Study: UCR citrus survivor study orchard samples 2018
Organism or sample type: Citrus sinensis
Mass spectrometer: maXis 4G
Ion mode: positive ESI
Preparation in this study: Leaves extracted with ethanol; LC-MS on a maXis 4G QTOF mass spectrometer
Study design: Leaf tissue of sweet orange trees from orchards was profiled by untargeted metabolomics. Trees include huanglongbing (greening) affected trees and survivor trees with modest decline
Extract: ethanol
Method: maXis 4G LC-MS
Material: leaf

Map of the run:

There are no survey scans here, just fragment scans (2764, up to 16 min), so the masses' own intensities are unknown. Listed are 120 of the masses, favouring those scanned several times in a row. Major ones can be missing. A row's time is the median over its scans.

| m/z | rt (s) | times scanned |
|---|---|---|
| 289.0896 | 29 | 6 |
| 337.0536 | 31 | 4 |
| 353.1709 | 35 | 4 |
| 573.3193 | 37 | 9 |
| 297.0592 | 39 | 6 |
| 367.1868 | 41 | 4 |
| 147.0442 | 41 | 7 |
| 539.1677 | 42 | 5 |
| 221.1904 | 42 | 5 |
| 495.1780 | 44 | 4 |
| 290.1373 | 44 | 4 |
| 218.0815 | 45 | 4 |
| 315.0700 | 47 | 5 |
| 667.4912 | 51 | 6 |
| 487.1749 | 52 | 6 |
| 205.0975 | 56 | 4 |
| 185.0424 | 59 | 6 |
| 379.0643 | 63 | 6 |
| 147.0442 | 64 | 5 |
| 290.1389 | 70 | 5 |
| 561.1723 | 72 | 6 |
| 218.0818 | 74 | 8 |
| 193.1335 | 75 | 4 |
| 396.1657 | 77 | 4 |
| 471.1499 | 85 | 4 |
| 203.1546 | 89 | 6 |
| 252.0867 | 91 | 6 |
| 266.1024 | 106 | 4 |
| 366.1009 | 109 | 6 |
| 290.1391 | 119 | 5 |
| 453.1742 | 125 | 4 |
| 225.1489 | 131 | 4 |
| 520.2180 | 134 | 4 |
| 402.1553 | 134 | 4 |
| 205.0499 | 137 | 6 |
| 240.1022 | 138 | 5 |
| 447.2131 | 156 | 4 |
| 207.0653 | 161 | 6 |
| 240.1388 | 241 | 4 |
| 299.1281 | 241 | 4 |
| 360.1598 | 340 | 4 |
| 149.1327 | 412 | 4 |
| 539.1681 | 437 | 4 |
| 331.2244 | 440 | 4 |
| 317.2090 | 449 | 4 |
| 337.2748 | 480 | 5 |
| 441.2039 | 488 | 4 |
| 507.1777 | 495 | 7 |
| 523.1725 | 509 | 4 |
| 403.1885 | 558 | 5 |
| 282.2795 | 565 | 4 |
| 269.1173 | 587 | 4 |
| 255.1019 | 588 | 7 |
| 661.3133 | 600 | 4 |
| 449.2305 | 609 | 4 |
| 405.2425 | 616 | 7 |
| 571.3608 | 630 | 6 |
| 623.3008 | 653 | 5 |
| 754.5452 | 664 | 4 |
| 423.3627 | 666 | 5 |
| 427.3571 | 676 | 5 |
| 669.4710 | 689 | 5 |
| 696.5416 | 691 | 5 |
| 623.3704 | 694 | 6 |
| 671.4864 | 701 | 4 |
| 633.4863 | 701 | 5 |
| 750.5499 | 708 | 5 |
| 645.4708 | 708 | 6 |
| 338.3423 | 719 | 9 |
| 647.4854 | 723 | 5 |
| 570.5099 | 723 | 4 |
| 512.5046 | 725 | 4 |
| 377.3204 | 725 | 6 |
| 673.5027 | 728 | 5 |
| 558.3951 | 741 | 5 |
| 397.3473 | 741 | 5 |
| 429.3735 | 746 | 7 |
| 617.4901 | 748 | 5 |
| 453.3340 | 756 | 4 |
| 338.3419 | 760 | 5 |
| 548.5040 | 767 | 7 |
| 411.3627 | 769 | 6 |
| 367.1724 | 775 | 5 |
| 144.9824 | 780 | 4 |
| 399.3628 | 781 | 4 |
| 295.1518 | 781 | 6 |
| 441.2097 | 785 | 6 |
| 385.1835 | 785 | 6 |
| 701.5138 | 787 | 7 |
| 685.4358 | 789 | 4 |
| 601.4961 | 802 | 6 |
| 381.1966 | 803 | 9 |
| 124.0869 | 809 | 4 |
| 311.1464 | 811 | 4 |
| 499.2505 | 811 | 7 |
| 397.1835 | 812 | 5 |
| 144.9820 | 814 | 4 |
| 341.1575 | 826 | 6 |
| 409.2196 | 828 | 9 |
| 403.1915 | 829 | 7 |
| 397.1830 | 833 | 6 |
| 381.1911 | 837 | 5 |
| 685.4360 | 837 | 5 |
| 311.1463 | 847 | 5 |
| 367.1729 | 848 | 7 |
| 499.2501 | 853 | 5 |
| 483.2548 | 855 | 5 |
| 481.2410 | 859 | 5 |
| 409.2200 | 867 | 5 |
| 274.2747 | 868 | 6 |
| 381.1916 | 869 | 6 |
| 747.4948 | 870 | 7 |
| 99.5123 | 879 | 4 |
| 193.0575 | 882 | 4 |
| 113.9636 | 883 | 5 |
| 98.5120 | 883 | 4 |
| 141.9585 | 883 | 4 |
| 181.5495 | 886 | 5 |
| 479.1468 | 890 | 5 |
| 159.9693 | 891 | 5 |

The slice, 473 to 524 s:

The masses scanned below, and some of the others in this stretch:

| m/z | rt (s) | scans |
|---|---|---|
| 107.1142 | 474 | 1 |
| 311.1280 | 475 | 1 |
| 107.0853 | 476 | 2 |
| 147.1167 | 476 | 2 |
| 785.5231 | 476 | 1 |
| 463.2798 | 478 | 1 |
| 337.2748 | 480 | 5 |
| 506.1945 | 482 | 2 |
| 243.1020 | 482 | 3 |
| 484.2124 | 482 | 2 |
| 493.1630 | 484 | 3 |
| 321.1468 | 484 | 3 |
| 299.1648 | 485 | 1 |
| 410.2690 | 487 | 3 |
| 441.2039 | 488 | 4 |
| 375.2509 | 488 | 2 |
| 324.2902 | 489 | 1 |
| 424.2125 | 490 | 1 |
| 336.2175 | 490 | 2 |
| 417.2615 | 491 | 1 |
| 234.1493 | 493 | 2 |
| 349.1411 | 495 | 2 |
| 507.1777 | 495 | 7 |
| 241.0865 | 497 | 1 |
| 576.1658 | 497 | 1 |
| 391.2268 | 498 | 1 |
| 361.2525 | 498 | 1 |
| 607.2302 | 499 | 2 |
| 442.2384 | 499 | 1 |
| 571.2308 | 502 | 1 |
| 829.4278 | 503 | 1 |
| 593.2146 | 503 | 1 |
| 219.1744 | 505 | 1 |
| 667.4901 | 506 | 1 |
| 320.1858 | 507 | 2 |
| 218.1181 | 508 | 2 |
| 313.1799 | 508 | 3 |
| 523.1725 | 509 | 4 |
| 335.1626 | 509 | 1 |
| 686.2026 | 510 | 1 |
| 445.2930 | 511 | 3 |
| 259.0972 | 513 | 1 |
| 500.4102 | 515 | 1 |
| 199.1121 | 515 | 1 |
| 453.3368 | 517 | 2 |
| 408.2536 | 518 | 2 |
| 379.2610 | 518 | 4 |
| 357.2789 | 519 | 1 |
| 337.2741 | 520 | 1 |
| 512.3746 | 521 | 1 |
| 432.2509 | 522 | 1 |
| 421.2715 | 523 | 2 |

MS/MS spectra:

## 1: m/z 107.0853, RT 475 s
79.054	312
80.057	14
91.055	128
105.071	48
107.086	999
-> The ion is C8H11+.
Fragment ions:
  107.086 = C8H11+ (precursor)
  91.055 = C7H7+ loss of CH4
  79.054 = C6H7+ loss of C2H4

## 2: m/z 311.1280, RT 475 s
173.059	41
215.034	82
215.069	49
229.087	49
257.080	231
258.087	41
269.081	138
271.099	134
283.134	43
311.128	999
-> The ion is C19H19O4+.
Fragment ions:
  311.128 = C19H19O4+ (precursor)
  283.134 = C18H19O3+ loss of CO
  269.081 = C16H13O4+ loss of C3H6
  258.087 = C15H14O4+•
  257.080 = C15H13O4+ loss of C4H6
  229.087 = C14H13O3+ loss of C5H6O
  215.069 = C13H11O3+ loss of C6H8O
  215.034 = C12H7O4+ loss of C7H12
  173.059 = C11H9O2+ loss of C8H10O2

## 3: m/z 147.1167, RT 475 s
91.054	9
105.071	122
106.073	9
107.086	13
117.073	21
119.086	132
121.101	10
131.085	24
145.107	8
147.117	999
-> The ion is C11H15+. This scan alone may not settle the call.
Fragment ions:
  147.117 = C11H15+ (precursor)
  131.085 = C10H11+ loss of CH4
  121.101 = C9H13+ loss of C2H2
  119.086 = C9H11+ loss of C2H4
  107.086 = C8H11+ loss of C3H4
  105.071 = C8H9+ loss of C3H6
  91.054 = C7H7+ loss of C4H8

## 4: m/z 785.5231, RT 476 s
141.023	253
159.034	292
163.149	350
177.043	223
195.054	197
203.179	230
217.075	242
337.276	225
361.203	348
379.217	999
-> Unassigned.

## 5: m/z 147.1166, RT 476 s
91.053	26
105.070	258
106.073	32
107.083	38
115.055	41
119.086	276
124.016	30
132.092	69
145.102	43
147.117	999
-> The ion is C11H15+. This scan alone may not settle the call.
Fragment ions:
  147.117 = C11H15+ (precursor)
  132.092 = C10H12+•
  119.086 = C9H11+ loss of C2H4
  105.070 = C8H9+ loss of C3H6

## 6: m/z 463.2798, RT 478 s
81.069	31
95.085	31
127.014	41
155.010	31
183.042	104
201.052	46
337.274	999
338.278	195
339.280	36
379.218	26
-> C23H44O7P+; most likely C23H43O7P as [M+H]+. No structure assigned. Class: Glycerophospholipids.
Fragment ions:
  337.274 = C21H37O3+ loss of C2H7O4P
  201.052 = C5H14O6P+
  183.042 = C5H12O5P+
Ranked candidates for C23H43O7P [M+H]+:
  CCCCCC=CCC=CCCCCCCCC(=O)OCC(O)COP(=O)(O)OCC: 0.50
  CCCCCC=CCC=CCCCCCCCC(=O)OCC(O)COP(=O)(OC)OC (in silico): 0.04
  CCCCCC=CCC=CCCCCCCCC(=O)OC(CO)COP(=O)(O)OCC (in silico): 0.03
  other: 0.43

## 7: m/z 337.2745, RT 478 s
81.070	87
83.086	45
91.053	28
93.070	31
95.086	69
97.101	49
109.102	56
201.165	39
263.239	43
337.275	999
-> The ion is C21H37O3+. This scan alone may not settle the call.

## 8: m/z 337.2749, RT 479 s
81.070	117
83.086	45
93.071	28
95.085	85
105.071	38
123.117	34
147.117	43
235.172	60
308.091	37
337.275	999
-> Tentative composition C21H37O3+. Possibly formed in the source.

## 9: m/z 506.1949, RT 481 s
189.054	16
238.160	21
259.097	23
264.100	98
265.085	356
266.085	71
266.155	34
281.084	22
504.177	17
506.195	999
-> Tentative composition C30H29NNaO5+.
Fragment ions:
  506.195 = C30H29NNaO5+ (precursor)
  266.155 = C18H20NO+
  259.097 = C15H15O4+
  189.054 = C11H9O3+
Ranked candidates for C30H29NO5 [M+Na]+:
  COc1ccc2ccc(=O)oc2c1C=CC1(C)CC(C=C(C)C)c2c(c3ccccc3n(C)c2=O)O1 (in silico): 0.14
  other: 0.86

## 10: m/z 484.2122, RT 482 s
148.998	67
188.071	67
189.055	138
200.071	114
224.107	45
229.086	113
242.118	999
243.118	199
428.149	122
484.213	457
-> Tentative composition C30H30NO5+.
Fragment ions:
  484.213 = C30H30NO5+ (precursor)
  428.149 = C26H22NO5+ loss of C4H8
  242.118 = C15H16NO2+
  229.086 = C14H13O3+
  224.107 = C15H14NO+
  200.071 = C12H10NO2+
  189.055 = C11H9O3+
  188.071 = C11H10NO2+

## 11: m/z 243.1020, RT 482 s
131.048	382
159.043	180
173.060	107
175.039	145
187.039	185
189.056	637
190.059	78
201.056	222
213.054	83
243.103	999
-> The ion is C15H15O3+. Class: Coumarins and derivatives. Possibly formed in the source.
Fragment ions:
  243.103 = C15H15O3+ (precursor)
  213.054 = C13H9O3+ loss of C2H6
  187.039 = C11H7O3+ loss of C4H8
  175.039 = C10H7O3+ loss of C5H8
  173.060 = C11H9O2+ loss of C4H6O
  159.043 = C10H7O2+ loss of C5H8O
  131.048 = C9H7O+ loss of C6H8O2

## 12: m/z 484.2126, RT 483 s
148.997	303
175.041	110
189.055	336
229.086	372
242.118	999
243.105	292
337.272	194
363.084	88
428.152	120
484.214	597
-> Tentative composition C30H30NO5+. This scan alone may not settle the call.
Fragment ions:
  484.214 = C30H30NO5+ (precursor)
  242.118 = C15H16NO2+
  229.086 = C14H13O3+
  189.055 = C11H9O3+

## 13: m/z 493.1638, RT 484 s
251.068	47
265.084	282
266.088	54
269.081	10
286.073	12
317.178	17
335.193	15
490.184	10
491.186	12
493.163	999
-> C29H26NaO6+; most likely C29H26O6 as [M+Na]+. No structure assigned. Class: Coumarins and derivatives.
Fragment ions:
  493.163 = C29H26NaO6+ (precursor)
  265.084 = C15H14NaO3+
  251.068 = C14H12NaO3+

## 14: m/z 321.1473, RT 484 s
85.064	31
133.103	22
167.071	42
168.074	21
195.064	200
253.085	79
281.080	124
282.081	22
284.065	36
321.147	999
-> Tentative composition C19H22NaO3+. This scan alone may not settle the call.

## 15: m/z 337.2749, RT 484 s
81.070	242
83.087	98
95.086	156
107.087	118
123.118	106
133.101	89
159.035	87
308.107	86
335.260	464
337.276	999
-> Fragments with one fitting formula: 133.101 C10H13+, 95.086 C7H11+, 81.070 C6H9+.

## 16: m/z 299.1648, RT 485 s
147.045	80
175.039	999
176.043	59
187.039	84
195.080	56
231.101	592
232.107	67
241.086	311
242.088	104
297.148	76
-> C19H23O3+; most likely C19H22O3 as [M+H]+. No structure assigned. Class: Coumarins and derivatives.
Fragment ions:
  241.086 = C15H13O3+ loss of C4H10
  231.101 = C14H15O3+ loss of C5H8
  195.080 = C14H11O+ loss of C5H12O2
  187.039 = C11H7O3+ loss of C8H16
  175.039 = C10H7O3+ loss of C9H16
  147.045 = C9H7O2+ loss of C10H16O
Ranked candidates for C19H22O3 [M+H]+:
  8-(3',3'-dimethylallyl)-7-(3',3'-dimethylallyloxy)coumarin, CC(C)=CCOc1ccc2ccc(=O)oc2c1CC=C(C)C: 0.25
  7-(3-methylbut-2-enoxy)-6-(3-methylbut-2-enyl)chromen-2-one, CC(C)=CCOc1cc2oc(=O)ccc2cc1CC=C(C)C: 0.04
  other: 0.71

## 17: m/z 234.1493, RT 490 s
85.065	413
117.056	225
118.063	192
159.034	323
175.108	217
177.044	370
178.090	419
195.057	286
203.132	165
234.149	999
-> Tentative composition C14H20NO2+. Some main peaks are unassigned, so the spectrum may be mixed.

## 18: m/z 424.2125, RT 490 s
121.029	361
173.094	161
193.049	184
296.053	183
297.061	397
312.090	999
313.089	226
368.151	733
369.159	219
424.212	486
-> The ion is C25H30NO5+.

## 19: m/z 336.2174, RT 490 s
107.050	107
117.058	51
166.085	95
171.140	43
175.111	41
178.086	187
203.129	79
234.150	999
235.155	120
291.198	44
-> C19H30NO4+; most likely C19H29NO4 as [M+H]+. No structure assigned.

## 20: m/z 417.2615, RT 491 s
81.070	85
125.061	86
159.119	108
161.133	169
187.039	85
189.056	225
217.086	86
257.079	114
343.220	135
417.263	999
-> Tentative composition C23H38NaO5+. This scan alone may not settle the call.

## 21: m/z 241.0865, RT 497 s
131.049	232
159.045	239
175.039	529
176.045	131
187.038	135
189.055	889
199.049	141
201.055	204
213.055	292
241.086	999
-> Tentative composition C15H13O3+. This ion alone may not settle the call.
Fragment ions:
  241.086 = C15H13O3+ (precursor)
  213.055 = C13H9O3+ loss of C2H4
  201.055 = C12H9O3+ loss of C3H4
  189.055 = C11H9O3+ loss of C4H4
  187.038 = C11H7O3+ loss of C4H6
  175.039 = C10H7O3+ loss of C5H6
  159.045 = C10H7O2+ loss of C5H6O
  131.049 = C9H7O+ loss of C6H6O2

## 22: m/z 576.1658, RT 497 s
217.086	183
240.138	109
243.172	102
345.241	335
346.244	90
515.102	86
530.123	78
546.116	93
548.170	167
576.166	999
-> Neutral losses: CO to 548.170, C2H6O to 530.123.

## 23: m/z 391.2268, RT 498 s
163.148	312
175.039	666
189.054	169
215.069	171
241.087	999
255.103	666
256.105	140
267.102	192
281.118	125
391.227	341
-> Fragments with one fitting formula: 163.148 C12H19+.

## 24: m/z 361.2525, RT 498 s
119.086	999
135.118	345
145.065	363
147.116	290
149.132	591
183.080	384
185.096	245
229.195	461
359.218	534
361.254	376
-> Fragments with one fitting formula: 149.132 C11H17+, 119.086 C9H11+.

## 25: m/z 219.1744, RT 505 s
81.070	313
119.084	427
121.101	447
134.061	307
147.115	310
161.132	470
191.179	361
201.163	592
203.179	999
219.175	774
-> The ion is C15H23O+.

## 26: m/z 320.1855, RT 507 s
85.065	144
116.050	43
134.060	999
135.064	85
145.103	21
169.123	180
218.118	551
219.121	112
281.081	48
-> Tentative composition C18H26NO4+.
Fragment ions:
  218.118 = C13H16NO2+ loss of C5H10O2
  169.123 = C10H17O2+ loss of C8H9NO2
  134.060 = C8H8NO+ loss of C10H18O3
  116.050 = C8H6N+
  85.065 = C5H9O+

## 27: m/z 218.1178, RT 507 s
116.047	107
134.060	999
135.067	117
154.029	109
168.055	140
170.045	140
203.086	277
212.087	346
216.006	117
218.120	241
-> The ion is C13H16NO2+.

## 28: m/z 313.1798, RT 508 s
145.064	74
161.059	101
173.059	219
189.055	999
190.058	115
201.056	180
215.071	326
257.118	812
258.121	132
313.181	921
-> C20H25O3+; most likely C20H24O3 as [M+H]+. No structure assigned.
Fragment ions:
  313.181 = C20H25O3+ (precursor)
  257.118 = C16H17O3+ loss of C4H8
  215.071 = C13H11O3+ loss of C7H14
  189.055 = C11H9O3+ loss of C9H16
  173.059 = C11H9O2+ loss of C9H16O
  161.059 = C10H9O2+ loss of C10H16O
  145.064 = C10H9O+ loss of C10H16O2

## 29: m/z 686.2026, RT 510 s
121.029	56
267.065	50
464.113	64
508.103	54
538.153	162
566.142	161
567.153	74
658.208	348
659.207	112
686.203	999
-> Neutral losses: CO to 658.208.

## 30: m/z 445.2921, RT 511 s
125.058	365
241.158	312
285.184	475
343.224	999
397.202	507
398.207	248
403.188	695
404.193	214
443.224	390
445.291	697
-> Tentative composition C25H42NaO5+. This scan alone may not settle the call.

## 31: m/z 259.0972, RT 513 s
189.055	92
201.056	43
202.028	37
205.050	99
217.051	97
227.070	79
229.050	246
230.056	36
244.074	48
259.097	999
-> Neutral losses: CH4O to 227.070, C3H6 to 217.051.

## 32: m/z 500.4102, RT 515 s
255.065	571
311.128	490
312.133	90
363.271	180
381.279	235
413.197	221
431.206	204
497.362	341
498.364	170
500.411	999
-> Unknown.

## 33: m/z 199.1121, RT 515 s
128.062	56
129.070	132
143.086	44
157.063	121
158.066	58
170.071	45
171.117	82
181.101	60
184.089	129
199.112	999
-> The ion is C14H15O+. This scan alone may not settle the call.

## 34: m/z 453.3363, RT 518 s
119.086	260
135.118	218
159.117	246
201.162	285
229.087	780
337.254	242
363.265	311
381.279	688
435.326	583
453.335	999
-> The ion is C30H45O3+.
Fragment ions:
  453.335 = C30H45O3+ (precursor)
  435.326 = C30H43O2+ loss of H2O
  381.279 = C26H37O2+ loss of C4H8O
  337.254 = C24H33O+ loss of C6H12O2
  229.087 = C14H13O3+
  159.117 = C12H15+
  119.086 = C9H11+

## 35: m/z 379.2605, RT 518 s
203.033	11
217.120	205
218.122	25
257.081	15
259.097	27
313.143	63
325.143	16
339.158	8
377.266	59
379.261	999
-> The ion is C24H36NaO2+. This ion alone may not settle the call.
Fragment ions:
  379.261 = C24H36NaO2+ (precursor)
  217.120 = C12H18NaO2+ loss of C12H18

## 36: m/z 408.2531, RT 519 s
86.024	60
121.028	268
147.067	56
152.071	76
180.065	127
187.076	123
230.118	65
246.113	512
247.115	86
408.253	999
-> Fragments with one fitting formula: 152.071 C8H10NO2+, 147.067 C7H7N4+, 86.024 C3H4NO2+.

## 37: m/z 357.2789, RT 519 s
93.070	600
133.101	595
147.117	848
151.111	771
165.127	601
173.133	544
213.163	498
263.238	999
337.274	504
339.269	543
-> The ion is C24H37O2+.
Fragment ions:
  339.269 = C24H35O+ loss of H2O
  213.163 = C16H21+ loss of C8H16O2
  173.133 = C13H17+ loss of C11H20O2
  165.127 = C11H17O+ loss of C13H20O
  151.111 = C10H15O+
  147.117 = C11H15+
  133.101 = C10H13+
  93.070 = C7H9+

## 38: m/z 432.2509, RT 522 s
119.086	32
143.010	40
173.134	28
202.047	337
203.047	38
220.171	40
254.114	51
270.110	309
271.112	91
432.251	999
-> Tentative composition C26H35NNaO3+.
Fragment ions:
  432.251 = C26H35NNaO3+ (precursor)
  270.110 = C14H17NNaO3+ loss of C12H18
  254.114 = C14H17NNaO2+ loss of C12H18O
  203.047 = C13H8NaO+
  202.047 = C9H9NNaO3+
  143.010 = C7H4NaO2+
  119.086 = C9H11+

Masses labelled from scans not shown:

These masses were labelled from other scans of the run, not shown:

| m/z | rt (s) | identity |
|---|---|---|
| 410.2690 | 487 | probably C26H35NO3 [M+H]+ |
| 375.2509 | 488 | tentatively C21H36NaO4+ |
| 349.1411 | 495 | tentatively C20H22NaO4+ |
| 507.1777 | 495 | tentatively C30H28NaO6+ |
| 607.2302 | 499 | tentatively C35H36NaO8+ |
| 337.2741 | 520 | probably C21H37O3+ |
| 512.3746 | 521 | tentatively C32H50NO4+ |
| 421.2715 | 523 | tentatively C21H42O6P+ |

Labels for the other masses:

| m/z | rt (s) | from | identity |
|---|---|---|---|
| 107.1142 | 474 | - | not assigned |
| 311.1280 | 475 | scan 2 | C19H19O4+ |
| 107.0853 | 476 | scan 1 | C8H11+ |
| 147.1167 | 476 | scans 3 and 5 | probably C11H15+ |
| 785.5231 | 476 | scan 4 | not assigned |
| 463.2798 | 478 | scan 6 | probably C23H43O7P [M+H]+ |
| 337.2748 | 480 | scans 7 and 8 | probably C21H37O3+ |
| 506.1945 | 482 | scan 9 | tentatively C30H29NNaO5+ |
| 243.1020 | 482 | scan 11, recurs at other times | C15H15O3+ (perhaps background, or a peak's tail) |
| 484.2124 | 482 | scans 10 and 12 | tentatively C30H30NO5+ |
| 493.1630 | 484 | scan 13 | probably C29H26O6 [M+Na]+ |
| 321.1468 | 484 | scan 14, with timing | probably [M+Na]+ of the molecule that gives 299.1648 (C19H22O3) |
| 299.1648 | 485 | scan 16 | probably C19H22O3 [M+H]+ |
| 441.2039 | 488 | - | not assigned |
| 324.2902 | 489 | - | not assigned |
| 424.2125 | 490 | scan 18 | probably C25H30NO5+ |
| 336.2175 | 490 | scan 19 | probably C19H29NO4 [M+H]+ |
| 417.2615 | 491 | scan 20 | tentatively C23H38NaO5+ |
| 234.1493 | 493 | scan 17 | tentatively C14H20NO2+ (the spectrum may be mixed) |
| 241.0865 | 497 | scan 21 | tentatively C15H13O3+ |
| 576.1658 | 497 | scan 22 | not assigned |
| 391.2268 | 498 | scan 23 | not assigned |
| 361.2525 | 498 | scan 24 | not assigned |
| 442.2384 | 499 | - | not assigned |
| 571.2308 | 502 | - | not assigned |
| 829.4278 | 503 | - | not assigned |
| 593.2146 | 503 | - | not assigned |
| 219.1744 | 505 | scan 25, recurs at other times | probably C15H23O+ (perhaps background, or a peak's tail) |
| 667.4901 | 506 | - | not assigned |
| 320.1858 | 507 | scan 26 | tentatively C18H26NO4+ |
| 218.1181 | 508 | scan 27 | probably C13H16NO2+ |
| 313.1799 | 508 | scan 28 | probably C20H24O3 [M+H]+ |
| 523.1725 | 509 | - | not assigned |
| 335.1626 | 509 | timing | probably [M+Na]+ of the molecule that gives 313.1799 (C20H24O3) |
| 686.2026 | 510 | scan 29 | not assigned |
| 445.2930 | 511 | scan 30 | tentatively C25H42NaO5+ |
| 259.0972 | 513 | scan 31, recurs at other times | not assigned (perhaps background, or a peak's tail) |
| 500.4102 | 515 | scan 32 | not assigned |
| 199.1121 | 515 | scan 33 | probably C14H15O+ |
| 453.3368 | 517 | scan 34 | C30H45O3+ |
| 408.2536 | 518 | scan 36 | not assigned |
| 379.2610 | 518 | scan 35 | probably C24H36NaO2+ |
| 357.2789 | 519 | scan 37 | C24H37O2+ |
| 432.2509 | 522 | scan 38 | tentatively C26H35NNaO3+ |

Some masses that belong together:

- At 485 s, 2 masses probably come from one molecule, C19H22O3: 299.1648 [M+H]+ and 321.1468 [M+Na]+.
- At 508 s, 2 masses probably come from one molecule, C20H24O3: 313.1799 [M+H]+ and 335.1626 [M+Na]+.